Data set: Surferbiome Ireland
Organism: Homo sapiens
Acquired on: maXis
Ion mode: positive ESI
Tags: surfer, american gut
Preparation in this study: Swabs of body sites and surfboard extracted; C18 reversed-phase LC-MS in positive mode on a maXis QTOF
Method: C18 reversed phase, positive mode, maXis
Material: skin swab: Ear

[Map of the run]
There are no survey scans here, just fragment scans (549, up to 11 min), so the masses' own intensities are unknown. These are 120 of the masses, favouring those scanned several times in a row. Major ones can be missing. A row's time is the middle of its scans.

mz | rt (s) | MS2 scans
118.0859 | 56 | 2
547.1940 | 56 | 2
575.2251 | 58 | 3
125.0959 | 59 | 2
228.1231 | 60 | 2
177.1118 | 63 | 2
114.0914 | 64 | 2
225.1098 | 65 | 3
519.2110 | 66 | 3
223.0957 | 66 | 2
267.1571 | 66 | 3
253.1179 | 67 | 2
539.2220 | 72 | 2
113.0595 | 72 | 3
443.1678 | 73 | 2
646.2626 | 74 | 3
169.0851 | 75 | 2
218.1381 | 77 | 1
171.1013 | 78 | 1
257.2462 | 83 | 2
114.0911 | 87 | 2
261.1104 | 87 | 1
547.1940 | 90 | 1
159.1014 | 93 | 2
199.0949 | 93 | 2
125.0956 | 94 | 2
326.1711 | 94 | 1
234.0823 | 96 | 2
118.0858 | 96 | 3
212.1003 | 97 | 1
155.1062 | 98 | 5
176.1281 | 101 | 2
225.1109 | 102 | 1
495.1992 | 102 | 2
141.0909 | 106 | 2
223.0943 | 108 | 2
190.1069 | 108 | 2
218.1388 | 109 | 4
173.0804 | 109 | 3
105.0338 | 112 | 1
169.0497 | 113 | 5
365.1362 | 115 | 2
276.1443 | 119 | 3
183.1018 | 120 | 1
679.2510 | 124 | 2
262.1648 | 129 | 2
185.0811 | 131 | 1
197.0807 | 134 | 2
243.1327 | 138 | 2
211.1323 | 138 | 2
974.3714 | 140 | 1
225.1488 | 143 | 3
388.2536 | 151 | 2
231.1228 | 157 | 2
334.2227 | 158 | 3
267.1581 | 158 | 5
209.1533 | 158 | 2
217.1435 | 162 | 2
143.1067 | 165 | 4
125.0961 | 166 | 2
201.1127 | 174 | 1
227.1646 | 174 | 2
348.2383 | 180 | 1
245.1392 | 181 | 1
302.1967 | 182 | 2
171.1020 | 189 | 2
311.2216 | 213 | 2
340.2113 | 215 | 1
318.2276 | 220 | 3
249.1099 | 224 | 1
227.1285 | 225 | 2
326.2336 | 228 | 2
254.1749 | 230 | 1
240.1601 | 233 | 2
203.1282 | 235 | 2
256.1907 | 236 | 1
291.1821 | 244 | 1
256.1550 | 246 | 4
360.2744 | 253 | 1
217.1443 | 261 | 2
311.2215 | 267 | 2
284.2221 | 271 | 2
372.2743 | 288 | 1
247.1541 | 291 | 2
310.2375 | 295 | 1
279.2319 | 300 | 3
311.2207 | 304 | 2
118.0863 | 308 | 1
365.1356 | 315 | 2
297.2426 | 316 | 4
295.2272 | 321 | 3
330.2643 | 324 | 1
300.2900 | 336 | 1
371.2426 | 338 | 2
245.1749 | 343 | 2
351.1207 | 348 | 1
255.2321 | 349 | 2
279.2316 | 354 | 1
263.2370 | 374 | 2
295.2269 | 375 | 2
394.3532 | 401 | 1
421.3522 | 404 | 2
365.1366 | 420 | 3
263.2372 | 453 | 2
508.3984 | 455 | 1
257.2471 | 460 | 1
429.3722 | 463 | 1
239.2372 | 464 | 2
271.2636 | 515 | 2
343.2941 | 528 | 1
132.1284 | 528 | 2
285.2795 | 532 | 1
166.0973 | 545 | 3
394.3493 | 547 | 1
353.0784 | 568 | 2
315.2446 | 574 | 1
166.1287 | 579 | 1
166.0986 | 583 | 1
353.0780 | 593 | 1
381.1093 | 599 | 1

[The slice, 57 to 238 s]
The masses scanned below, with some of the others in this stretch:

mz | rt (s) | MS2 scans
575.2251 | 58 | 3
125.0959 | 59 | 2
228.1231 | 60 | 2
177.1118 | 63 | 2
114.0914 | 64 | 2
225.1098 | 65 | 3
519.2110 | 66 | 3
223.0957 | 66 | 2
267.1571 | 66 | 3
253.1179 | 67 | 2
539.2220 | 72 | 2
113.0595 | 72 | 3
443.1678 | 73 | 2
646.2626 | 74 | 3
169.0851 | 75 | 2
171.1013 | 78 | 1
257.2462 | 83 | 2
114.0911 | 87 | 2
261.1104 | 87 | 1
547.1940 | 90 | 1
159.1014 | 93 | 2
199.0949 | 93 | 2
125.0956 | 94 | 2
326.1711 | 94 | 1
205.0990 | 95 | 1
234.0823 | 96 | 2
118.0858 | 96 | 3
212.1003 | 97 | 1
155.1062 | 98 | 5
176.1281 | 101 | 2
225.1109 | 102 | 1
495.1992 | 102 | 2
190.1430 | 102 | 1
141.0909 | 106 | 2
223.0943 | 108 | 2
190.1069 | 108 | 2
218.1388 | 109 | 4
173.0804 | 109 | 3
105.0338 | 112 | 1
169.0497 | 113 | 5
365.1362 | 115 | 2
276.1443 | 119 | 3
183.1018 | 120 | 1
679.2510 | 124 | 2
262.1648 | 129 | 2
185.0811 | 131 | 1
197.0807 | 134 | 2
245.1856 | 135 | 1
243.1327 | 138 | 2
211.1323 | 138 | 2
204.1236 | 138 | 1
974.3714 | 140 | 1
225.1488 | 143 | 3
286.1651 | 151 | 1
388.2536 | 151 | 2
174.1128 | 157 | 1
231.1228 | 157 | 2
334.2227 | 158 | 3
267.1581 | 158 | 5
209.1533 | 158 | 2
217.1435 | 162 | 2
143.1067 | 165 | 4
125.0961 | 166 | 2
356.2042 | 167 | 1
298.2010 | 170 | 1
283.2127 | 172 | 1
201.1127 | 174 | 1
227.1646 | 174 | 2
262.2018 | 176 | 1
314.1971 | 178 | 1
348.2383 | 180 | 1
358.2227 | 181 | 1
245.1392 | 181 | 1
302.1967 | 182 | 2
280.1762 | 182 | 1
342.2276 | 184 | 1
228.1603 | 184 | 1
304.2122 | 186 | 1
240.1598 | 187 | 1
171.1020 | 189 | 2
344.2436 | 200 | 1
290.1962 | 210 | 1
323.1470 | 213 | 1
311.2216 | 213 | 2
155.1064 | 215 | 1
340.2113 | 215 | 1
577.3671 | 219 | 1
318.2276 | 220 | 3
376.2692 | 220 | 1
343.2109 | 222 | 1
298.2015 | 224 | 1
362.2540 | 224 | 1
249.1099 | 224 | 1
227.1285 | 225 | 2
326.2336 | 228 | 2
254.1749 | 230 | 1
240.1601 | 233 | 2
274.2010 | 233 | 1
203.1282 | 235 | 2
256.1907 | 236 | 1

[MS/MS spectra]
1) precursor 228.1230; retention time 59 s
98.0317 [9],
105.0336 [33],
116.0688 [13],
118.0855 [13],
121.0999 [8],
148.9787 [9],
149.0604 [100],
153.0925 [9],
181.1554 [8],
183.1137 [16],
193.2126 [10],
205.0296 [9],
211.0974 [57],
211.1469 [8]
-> Ion formula C11H18NO4+; adduct and structure open.
Peak formulas, by exact mass: 105.0336 = C7H5O+ | 118.0855 = C5H12NO2+ (loss of C6H6O2) | 149.0604 = C9H9O2+ | 211.0974 = C11H15O4+ (loss of NH3)
Candidates for C11H14O4 [M+NH4]+, with the chance of each: 2-(2-Hydroxyethoxy)ethyl benzoate, O=C(OCCOCCO)c1ccccc1: 0.10 | none of these: 0.90

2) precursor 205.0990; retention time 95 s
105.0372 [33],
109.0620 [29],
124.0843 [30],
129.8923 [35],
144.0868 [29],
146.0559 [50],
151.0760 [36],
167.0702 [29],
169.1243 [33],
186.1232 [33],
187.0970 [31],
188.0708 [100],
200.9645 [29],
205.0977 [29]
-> Tentative composition C11H13N2O2+. This scan alone may not settle the call. Some main peaks are unassigned, so the spectrum may be mixed.

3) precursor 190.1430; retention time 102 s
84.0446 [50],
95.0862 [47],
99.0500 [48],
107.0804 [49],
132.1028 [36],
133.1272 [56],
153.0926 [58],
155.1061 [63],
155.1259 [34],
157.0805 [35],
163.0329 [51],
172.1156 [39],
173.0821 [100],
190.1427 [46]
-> Tentative composition C9H20NO3+. The call may need more than this one scan. Some main peaks are unassigned, so the spectrum may be mixed.

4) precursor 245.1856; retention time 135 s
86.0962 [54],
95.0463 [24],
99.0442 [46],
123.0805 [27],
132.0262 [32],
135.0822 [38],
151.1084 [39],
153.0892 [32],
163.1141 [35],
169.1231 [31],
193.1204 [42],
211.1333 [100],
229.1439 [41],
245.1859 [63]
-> By mass alone: 169.1231 C10H17O2+, 86.0962 C5H12N+.

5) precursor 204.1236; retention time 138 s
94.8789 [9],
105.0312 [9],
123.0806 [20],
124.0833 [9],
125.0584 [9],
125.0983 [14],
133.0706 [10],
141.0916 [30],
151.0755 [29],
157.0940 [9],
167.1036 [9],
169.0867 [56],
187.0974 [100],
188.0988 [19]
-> Ion formula C9H18NO4+; adduct and structure open.
Peak formulas, by exact mass: 123.0806 = C8H11O+ | 141.0916 = C8H13O2+ (loss of CH5NO2) | 151.0755 = C9H11O2+ (loss of 2 H2O + NH3) | 169.0867 = C9H13O3+ (loss of H2O + NH3) | 187.0974 = C9H15O4+ (loss of NH3)

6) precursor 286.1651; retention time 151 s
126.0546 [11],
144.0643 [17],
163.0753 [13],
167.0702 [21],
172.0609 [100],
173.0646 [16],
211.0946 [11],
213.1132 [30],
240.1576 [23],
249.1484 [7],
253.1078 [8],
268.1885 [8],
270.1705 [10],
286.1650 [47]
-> C14H24NO5+; most likely C14H23NO5 as [M+H]+. No structure assigned. Likely class: Carboxylic acids and derivatives. This scan alone may not settle the call.
Peak formulas, by exact mass: 126.0546 = C6H8NO2+ (loss of C8H16O3) | 167.0702 = C9H11O3+ (loss of C5H13NO2) | 172.0609 = C7H10NO4+ (loss of C7H14O) | 213.1132 = C11H17O4+ (loss of C3H7NO) | 286.1650 = C14H24NO5+ (precursor)

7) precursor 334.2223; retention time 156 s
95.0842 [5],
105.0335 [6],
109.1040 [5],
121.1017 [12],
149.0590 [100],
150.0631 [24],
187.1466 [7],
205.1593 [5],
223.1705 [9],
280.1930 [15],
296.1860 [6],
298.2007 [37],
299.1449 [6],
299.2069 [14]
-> Losses from the precursor: 2 H2O to 298.2007. By mass alone: 121.1017 C9H13+.

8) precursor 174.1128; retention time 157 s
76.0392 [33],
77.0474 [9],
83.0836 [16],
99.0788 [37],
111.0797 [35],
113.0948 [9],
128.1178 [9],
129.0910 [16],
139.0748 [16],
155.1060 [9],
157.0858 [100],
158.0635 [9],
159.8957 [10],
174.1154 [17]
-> C8H16NO3+; most likely C8H15NO3 as [M+H]+. No structure assigned.
Peak formulas, by exact mass: 76.0392 = C2H6NO2+ (loss of C6H10O) | 111.0797 = C7H11O+ (loss of CH5NO2) | 129.0910 = C7H13O2+ (loss of CH3NO) | 139.0748 = C8H11O2+ (loss of H2O + NH3) | 157.0858 = C8H13O3+ (loss of NH3)

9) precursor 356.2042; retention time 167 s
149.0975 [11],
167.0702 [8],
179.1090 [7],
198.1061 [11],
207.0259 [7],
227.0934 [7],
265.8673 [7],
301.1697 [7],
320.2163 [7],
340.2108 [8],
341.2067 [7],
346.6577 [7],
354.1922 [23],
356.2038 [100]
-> No annotation.

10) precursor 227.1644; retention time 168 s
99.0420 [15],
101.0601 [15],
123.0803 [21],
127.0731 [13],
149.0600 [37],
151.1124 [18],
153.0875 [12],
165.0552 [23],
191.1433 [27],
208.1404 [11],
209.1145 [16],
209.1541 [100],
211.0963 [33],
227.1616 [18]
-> Ion formula C13H23O3+; adduct and structure open.
Peak formulas, by exact mass: 101.0601 = C5H9O2+ (loss of C8H14O) | 123.0803 = C8H11O+ (loss of C5H12O2) | 151.1124 = C10H15O+ (loss of C3H8O2) | 191.1433 = C13H19O+ (loss of 2 H2O) | 209.1541 = C13H21O2+ (loss of H2O) | 227.1616 = C13H23O3+ (precursor)

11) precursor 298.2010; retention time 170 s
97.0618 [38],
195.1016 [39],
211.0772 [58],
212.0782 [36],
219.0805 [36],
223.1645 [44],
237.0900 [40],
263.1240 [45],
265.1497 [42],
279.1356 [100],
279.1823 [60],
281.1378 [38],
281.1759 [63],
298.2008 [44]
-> Tentative composition C16H28NO4+. Some main peaks are unassigned, so the spectrum may be mixed.

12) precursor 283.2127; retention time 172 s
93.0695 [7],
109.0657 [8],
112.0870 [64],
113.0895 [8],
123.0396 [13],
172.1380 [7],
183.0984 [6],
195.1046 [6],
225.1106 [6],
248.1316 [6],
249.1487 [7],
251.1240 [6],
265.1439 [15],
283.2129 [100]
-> By mass alone: 93.0695 C7H9+.

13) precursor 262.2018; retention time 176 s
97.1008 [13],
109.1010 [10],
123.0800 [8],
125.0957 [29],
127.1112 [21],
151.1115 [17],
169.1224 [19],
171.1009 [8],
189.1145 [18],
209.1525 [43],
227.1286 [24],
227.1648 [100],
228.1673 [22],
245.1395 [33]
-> C13H28NO4+; most likely C13H24O4 as [M+NH4]+. No structure assigned.
Peak formulas, by exact mass: 97.1008 = C7H13+ (loss of C6H15NO4) | 109.1010 = C8H13+ | 123.0800 = C8H11O+ | 125.0957 = C8H13O+ | 127.1112 = C8H15O+ (loss of C5H13NO3) | 151.1115 = C10H15O+ | 169.1224 = C10H17O2+ | 209.1525 = C13H21O2+ (loss of 2 H2O + NH3) | 227.1648 = C13H23O3+ (loss of H2O + NH3)

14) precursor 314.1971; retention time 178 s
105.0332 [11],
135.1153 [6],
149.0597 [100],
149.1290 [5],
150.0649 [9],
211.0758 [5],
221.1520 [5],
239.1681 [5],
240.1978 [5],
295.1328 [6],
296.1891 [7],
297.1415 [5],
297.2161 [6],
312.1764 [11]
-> Tentative composition C16H28NO5+.
Peak formulas, by exact mass: 105.0332 = C7H5O+ | 149.0597 = C9H9O2+

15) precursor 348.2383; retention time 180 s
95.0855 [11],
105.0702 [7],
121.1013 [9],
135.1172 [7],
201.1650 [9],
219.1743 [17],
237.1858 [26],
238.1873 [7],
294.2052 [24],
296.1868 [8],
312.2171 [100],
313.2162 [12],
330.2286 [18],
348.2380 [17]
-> Tentative composition C17H34NO6+.
Peak formulas, by exact mass: 95.0855 = C7H11+ | 105.0702 = C8H9+ | 121.1013 = C9H13+ | 135.1172 = C10H15+ | 201.1650 = C15H21+ | 219.1743 = C15H23O+ | 237.1858 = C15H25O2+ | 294.2052 = C17H28NO3+ (loss of 3 H2O) | 296.1868 = C16H26NO4+ | 312.2171 = C17H30NO4+ (loss of 2 H2O) | 330.2286 = C17H32NO5+ (loss of H2O) | 348.2380 = C17H34NO6+ (precursor)

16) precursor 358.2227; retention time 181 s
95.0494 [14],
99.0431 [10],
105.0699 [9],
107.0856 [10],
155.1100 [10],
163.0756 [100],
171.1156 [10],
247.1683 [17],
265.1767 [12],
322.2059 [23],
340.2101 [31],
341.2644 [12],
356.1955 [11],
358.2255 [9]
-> Losses from the precursor: H2O to 340.2101. Tentative formulas, best first: C18H32NO6+ 0.91. The first would be C18H31NO6 as [M+H]+. Under C18H32NO6+: peaks explained: 340.2101 C18H30NO5+, 247.1683 C16H23O2+, 163.0756 C10H11O2+, 107.0856 C8H11+, 105.0699 C8H9+, 99.0431 C5H7O2+, 95.0494 C6H7O+.

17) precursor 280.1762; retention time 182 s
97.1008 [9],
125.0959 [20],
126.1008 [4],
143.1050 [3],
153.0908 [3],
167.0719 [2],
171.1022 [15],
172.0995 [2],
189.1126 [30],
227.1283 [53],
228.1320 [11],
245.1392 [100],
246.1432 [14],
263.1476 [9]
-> C12H26NO6+; most likely C12H22O6 as [M+NH4]+. No structure assigned.
Peak formulas, by exact mass: 97.1008 = C7H13+ (loss of C5H13NO6) | 125.0959 = C8H13O+ | 171.1022 = C9H15O3+ | 189.1126 = C9H17O4+ (loss of C3H9NO2) | 227.1283 = C12H19O4+ (loss of 2 H2O + NH3) | 245.1392 = C12H21O5+ (loss of H2O + NH3) | 263.1476 = C12H23O6+ (loss of NH3)

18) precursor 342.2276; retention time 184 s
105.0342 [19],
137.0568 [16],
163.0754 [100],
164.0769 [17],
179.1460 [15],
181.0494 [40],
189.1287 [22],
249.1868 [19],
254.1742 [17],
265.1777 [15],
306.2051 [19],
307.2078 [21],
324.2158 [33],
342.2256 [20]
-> Tentative composition C18H32NO5+.
Peak formulas, by exact mass: 105.0342 = C7H5O+ | 163.0754 = C10H11O2+ | 181.0494 = C9H9O4+ | 254.1742 = C14H24NO3+ (loss of C4H8O2) | 306.2051 = C18H28NO3+ (loss of 2 H2O) | 324.2158 = C18H30NO4+ (loss of H2O) | 342.2256 = C18H32NO5+ (precursor)

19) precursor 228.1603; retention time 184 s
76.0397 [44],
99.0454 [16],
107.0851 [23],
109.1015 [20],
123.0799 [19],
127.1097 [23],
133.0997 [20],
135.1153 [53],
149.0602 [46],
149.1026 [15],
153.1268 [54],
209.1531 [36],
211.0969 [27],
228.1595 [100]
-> Ion formula C12H22NO3+; adduct and structure open.

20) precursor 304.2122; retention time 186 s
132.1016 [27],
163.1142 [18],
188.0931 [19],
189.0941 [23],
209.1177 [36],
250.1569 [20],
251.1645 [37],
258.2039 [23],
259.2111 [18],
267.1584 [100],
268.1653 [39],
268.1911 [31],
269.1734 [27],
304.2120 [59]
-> Tentative composition C15H30NO5+.

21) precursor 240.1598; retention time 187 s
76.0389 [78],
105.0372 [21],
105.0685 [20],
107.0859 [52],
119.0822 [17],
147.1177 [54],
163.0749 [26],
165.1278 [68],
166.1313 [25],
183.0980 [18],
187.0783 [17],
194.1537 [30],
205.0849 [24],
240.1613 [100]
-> Losses from the precursor: CH2O2 to 194.1537, C2H5NO2 to 165.1278. Tentative formulas, best first: C13H22NO3+ 0.92. The first would be C13H21NO3 as [M+H]+. Under C13H22NO3+: assigned product ions: 194.1537 C12H20NO+, 165.1278 C11H17O+, 163.0749 C10H11O2+, 147.1177 C11H15+, 107.0859 C8H11+, 76.0389 C2H6NO2+.

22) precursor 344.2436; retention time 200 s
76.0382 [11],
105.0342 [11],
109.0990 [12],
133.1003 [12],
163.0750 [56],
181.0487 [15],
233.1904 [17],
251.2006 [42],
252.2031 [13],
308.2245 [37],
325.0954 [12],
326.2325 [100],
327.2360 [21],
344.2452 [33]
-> C18H34NO5+; most likely C18H33NO5 as [M+H]+. No structure assigned.
Peak formulas, by exact mass: 105.0342 = C7H5O+ | 133.1003 = C10H13+ | 163.0750 = C10H11O2+ | 181.0487 = C9H9O4+ | 233.1904 = C16H25O+ | 251.2006 = C16H27O2+ (loss of C2H7NO3) | 326.2325 = C18H32NO4+ (loss of H2O) | 344.2452 = C18H34NO5+ (precursor)
Candidates for C18H33NO5 [M+H]+, with the chance of each: O=C(O)CNC(=O)CCCCCCCCC(=O)CCCCCCO (in silico): 0.12 | O=C(O)CNC(=O)CCCCCCCC(=O)CCCCCCCO (in silico): 0.03 | none of these: 0.85

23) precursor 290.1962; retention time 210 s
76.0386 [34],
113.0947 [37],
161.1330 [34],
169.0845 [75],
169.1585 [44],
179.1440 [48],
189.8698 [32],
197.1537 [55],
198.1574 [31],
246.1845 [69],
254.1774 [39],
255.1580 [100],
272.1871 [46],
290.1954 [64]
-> Tentative composition C14H28NO5+.

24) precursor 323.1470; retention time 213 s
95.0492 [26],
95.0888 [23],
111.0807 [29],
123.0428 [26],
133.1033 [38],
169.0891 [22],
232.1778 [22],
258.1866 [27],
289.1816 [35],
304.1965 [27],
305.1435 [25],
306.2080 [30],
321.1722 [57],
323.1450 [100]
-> Tentative composition C15H24NaO6+. Another ion of the same compound would help confirm this. Some main peaks are unassigned, so the spectrum may be mixed.

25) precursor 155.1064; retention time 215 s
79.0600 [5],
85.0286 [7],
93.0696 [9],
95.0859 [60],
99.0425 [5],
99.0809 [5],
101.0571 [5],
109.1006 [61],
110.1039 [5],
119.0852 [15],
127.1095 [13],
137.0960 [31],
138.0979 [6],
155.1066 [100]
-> Ion formula C9H15O2+; adduct and structure open.
Peak formulas, by exact mass: 85.0286 = C4H5O2+ (loss of C5H10) | 93.0696 = C7H9+ (loss of C2H6O2) | 95.0859 = C7H11+ (loss of C2H4O2) | 99.0809 = C6H11O+ (loss of C3H4O) | 109.1006 = C8H13+ (loss of CH2O2) | 119.0852 = C9H11+ (loss of 2 H2O) | 137.0960 = C9H13O+ (loss of H2O) | 155.1066 = C9H15O2+ (precursor)

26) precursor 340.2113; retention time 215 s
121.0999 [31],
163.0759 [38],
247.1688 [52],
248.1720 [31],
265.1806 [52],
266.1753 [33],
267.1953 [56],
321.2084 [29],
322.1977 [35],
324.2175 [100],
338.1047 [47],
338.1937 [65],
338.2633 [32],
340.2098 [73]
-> Tentative composition C18H30NO5+.

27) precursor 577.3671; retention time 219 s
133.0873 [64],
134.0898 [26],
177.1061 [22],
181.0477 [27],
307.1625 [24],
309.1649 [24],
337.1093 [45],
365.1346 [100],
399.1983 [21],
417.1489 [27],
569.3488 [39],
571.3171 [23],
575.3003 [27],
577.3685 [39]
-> Not annotated.

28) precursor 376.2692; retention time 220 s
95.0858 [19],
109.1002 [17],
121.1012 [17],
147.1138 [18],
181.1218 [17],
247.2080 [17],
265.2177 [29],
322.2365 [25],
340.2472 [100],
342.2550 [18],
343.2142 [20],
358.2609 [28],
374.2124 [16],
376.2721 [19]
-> Tentative composition C19H38NO6+.
Peak formulas, by exact mass: 95.0858 = C7H11+ | 109.1002 = C8H13+ | 121.1012 = C9H13+ | 181.1218 = C11H17O2+ | 265.2177 = C17H29O2+ | 322.2365 = C19H32NO3+ (loss of 3 H2O) | 340.2472 = C19H34NO4+ (loss of 2 H2O) | 358.2609 = C19H36NO5+ (loss of H2O) | 376.2721 = C19H38NO6+ (precursor)
Candidates for C19H37NO6 [M+H]+, with the chance of each: CC1NC(CCC(O)CCCC(CO)CCC(O)CC(=O)O)CCC1O: 0.17 | none of these: 0.83

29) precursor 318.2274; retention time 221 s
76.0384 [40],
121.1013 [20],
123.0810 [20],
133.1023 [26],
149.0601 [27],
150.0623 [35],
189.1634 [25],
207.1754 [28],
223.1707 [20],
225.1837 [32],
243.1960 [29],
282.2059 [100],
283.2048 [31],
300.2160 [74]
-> Tentative composition C16H32NO5+.
Peak formulas, by exact mass: 76.0384 = C2H6NO2+ | 121.1013 = C9H13+ | 123.0810 = C8H11O+ | 149.0601 = C9H9O2+ | 189.1634 = C14H21+ | 207.1754 = C14H23O+ | 223.1707 = C14H23O2+ | 225.1837 = C14H25O2+ (loss of C2H7NO3) | 243.1960 = C14H27O3+ (loss of C2H5NO2) | 282.2059 = C16H28NO3+ (loss of 2 H2O) | 300.2160 = C16H30NO4+ (loss of H2O)

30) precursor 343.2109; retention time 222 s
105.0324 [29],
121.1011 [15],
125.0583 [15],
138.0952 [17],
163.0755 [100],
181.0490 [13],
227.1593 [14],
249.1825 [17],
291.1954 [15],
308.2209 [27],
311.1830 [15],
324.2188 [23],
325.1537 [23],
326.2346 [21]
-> Losses from the precursor: CH4O to 311.1830. By mass alone: 121.1011 C9H13+.

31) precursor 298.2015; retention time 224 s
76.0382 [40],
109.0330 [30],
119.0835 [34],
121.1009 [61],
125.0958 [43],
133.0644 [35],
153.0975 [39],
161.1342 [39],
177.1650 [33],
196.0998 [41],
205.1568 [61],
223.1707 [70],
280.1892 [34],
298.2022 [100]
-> Ion formula C16H28NO4+; adduct and structure open.

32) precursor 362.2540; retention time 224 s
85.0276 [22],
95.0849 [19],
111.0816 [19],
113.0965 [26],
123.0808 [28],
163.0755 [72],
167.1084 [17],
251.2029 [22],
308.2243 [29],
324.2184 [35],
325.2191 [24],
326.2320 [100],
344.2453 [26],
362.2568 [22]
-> C18H36NO6+; most likely C18H35NO6 as [M+H]+. No structure assigned.
Peak formulas, by exact mass: 85.0276 = C4H5O2+ | 95.0849 = C7H11+ | 113.0965 = C7H13O+ | 123.0808 = C8H11O+ | 163.0755 = C10H11O2+ | 326.2320 = C18H32NO4+ (loss of 2 H2O) | 344.2453 = C18H34NO5+ (loss of H2O) | 362.2568 = C18H36NO6+ (precursor)
Candidates for C18H35NO6 [M+H]+, with the chance of each: O=C(O)CNC(=O)CCCCCCCC(O)C(O)CCCCCCO (in silico): 0.12 | Broussonetine F, O=C(CCCCO)CCCCCCCC(O)C1NC(CO)C(O)C1O: 0.07 | Broussonetine E, O=C(CCCO)CCCCCCCCC(O)C1NC(CO)C(O)C1O: 0.04 | none of these: 0.77

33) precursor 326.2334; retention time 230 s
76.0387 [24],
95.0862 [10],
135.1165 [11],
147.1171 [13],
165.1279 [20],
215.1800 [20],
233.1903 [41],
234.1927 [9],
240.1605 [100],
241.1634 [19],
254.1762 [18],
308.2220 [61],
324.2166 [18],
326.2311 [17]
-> Appears at about the same time as scan 32, and the two masses fit one molecule, C18H35NO6, as [M+H]+ there and [M+H-2H2O]+ here. So this ion is probably C18H32NO4+.
Peak formulas, by exact mass: 76.0387 = C2H6NO2+ | 95.0862 = C7H11+ | 135.1165 = C10H15+ (loss of C8H17NO4) | 147.1171 = C11H15+ (loss of C7H17NO4) | 165.1279 = C11H17O+ (loss of C7H15NO3) | 215.1800 = C16H23+ | 233.1903 = C16H25O+ (loss of C2H7NO3) | 240.1605 = C13H22NO3+ (loss of C5H10O) | 254.1762 = C14H24NO3+ (loss of C4H8O) | 308.2220 = C18H30NO3+ (loss of H2O) | 326.2311 = C18H32NO4+ (precursor)

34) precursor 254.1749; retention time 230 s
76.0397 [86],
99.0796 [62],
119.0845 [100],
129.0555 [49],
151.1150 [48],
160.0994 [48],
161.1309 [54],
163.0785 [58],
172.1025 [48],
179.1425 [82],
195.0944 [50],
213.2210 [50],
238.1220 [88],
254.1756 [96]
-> Tentative composition C14H24NO3+. Some main peaks are unassigned, so the spectrum may be mixed.

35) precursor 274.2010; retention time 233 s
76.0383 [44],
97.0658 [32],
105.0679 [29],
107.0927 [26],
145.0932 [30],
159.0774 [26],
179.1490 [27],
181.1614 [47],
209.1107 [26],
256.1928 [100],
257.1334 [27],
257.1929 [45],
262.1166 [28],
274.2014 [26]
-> Tentative composition C14H28NO4+. Some main peaks are unassigned, so the spectrum may be mixed.

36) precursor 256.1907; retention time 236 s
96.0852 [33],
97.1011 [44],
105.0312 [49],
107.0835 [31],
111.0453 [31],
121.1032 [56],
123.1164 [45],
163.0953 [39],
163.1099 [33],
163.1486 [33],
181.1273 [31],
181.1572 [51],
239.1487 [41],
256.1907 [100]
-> Tentative composition C14H26NO3+. Some main peaks are unassigned, so the spectrum may be mixed.

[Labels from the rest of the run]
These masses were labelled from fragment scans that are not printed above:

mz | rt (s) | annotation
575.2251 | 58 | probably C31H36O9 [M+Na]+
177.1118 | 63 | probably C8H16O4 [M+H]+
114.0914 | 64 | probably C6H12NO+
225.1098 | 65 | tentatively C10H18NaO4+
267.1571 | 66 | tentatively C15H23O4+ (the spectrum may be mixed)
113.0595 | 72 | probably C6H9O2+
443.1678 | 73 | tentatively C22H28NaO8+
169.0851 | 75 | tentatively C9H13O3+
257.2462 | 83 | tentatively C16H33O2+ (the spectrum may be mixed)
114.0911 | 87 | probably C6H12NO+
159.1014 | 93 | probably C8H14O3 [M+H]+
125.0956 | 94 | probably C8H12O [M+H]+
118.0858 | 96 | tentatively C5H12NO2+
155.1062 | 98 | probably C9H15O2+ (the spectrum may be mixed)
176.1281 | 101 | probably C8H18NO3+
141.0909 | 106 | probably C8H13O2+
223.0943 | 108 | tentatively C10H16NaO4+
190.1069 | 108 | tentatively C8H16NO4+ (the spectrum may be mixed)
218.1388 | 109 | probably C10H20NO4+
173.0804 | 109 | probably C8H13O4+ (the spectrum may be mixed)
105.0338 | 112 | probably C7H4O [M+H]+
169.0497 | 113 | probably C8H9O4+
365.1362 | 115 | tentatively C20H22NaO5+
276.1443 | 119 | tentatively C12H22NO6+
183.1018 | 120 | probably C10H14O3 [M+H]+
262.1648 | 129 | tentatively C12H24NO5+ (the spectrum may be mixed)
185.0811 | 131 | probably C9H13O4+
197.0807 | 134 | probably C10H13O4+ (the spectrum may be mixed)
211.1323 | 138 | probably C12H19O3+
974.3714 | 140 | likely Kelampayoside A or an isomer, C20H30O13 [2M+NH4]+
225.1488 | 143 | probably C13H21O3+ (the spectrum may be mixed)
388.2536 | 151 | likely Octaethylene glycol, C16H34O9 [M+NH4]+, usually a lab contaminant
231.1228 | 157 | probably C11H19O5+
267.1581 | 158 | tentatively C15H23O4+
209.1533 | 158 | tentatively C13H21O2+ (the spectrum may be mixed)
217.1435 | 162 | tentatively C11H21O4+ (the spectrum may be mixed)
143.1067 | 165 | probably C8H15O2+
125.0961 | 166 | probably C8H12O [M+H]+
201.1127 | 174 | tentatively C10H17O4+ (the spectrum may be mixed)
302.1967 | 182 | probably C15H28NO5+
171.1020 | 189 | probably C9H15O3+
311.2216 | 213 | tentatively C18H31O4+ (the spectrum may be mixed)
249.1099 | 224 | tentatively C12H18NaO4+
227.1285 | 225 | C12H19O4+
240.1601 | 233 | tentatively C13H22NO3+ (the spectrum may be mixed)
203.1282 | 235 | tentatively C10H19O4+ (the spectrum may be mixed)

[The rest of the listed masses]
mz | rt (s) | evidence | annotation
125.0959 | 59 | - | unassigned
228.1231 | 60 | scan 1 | C11H18NO4+
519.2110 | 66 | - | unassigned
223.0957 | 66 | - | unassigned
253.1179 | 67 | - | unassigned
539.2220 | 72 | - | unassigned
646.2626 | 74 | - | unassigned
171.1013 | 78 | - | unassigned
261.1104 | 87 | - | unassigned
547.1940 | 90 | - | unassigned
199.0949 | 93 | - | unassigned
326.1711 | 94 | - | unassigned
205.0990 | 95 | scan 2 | tentatively C11H13N2O2+ (the spectrum may be mixed)
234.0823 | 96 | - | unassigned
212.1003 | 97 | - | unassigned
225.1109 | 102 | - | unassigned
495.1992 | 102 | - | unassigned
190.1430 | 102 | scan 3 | tentatively C9H20NO3+ (the spectrum may be mixed)
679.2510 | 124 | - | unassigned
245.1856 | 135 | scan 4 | unassigned
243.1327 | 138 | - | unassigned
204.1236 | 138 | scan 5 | C9H18NO4+
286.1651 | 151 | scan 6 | probably C14H23NO5 [M+H]+
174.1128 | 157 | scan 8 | probably C8H15NO3 [M+H]+
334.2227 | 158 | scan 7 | unassigned
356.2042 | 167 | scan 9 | unassigned
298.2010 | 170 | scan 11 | tentatively C16H28NO4+ (the spectrum may be mixed)
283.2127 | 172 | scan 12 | unassigned
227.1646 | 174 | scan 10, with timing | probably [M+H-H2O]+ of the molecule that gives 262.2018 (C13H24O4)
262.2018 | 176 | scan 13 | probably C13H24O4 [M+NH4]+
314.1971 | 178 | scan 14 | tentatively C16H28NO5+
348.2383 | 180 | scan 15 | tentatively C17H34NO6+
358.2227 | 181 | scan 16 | unassigned
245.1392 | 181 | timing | probably [M+H-H2O]+ of the molecule that gives 280.1762 (C12H22O6)
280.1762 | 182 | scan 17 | probably C12H22O6 [M+NH4]+
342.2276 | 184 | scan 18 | tentatively C18H32NO5+
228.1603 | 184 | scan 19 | probably C12H22NO3+
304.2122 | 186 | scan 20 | tentatively C15H30NO5+
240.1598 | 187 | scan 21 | unassigned
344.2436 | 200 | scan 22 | probably C18H33NO5 [M+H]+
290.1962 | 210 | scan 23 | tentatively C14H28NO5+
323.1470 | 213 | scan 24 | tentatively C15H24NaO6+ (the spectrum may be mixed)
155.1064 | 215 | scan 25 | C9H15O2+
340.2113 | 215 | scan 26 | tentatively C18H30NO5+
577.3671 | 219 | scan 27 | unassigned
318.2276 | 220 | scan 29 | tentatively C16H32NO5+
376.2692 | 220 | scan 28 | tentatively C19H38NO6+
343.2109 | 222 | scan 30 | unassigned
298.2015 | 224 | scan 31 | probably C16H28NO4+
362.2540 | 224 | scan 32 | probably C18H35NO6 [M+H]+
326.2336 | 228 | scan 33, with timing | probably [M+H-2H2O]+ of the molecule that gives 362.2540 (C18H35NO6)
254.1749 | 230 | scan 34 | tentatively C14H24NO3+ (the spectrum may be mixed)
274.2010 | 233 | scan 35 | tentatively C14H28NO4+ (the spectrum may be mixed)
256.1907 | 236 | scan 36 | tentatively C14H26NO3+ (the spectrum may be mixed)

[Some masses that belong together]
- At 176 s, 2 masses probably come from one molecule, C13H24O4: 262.2018 [M+NH4]+ and 227.1646 [M+H-H2O]+.
- At 182 s, 2 masses probably come from one molecule, C12H22O6: 280.1762 [M+NH4]+ and 245.1392 [M+H-H2O]+.
- At 224 s, 2 masses probably come from one molecule, C18H35NO6: 362.2540 [M+H]+ and 326.2336 [M+H-2H2O]+.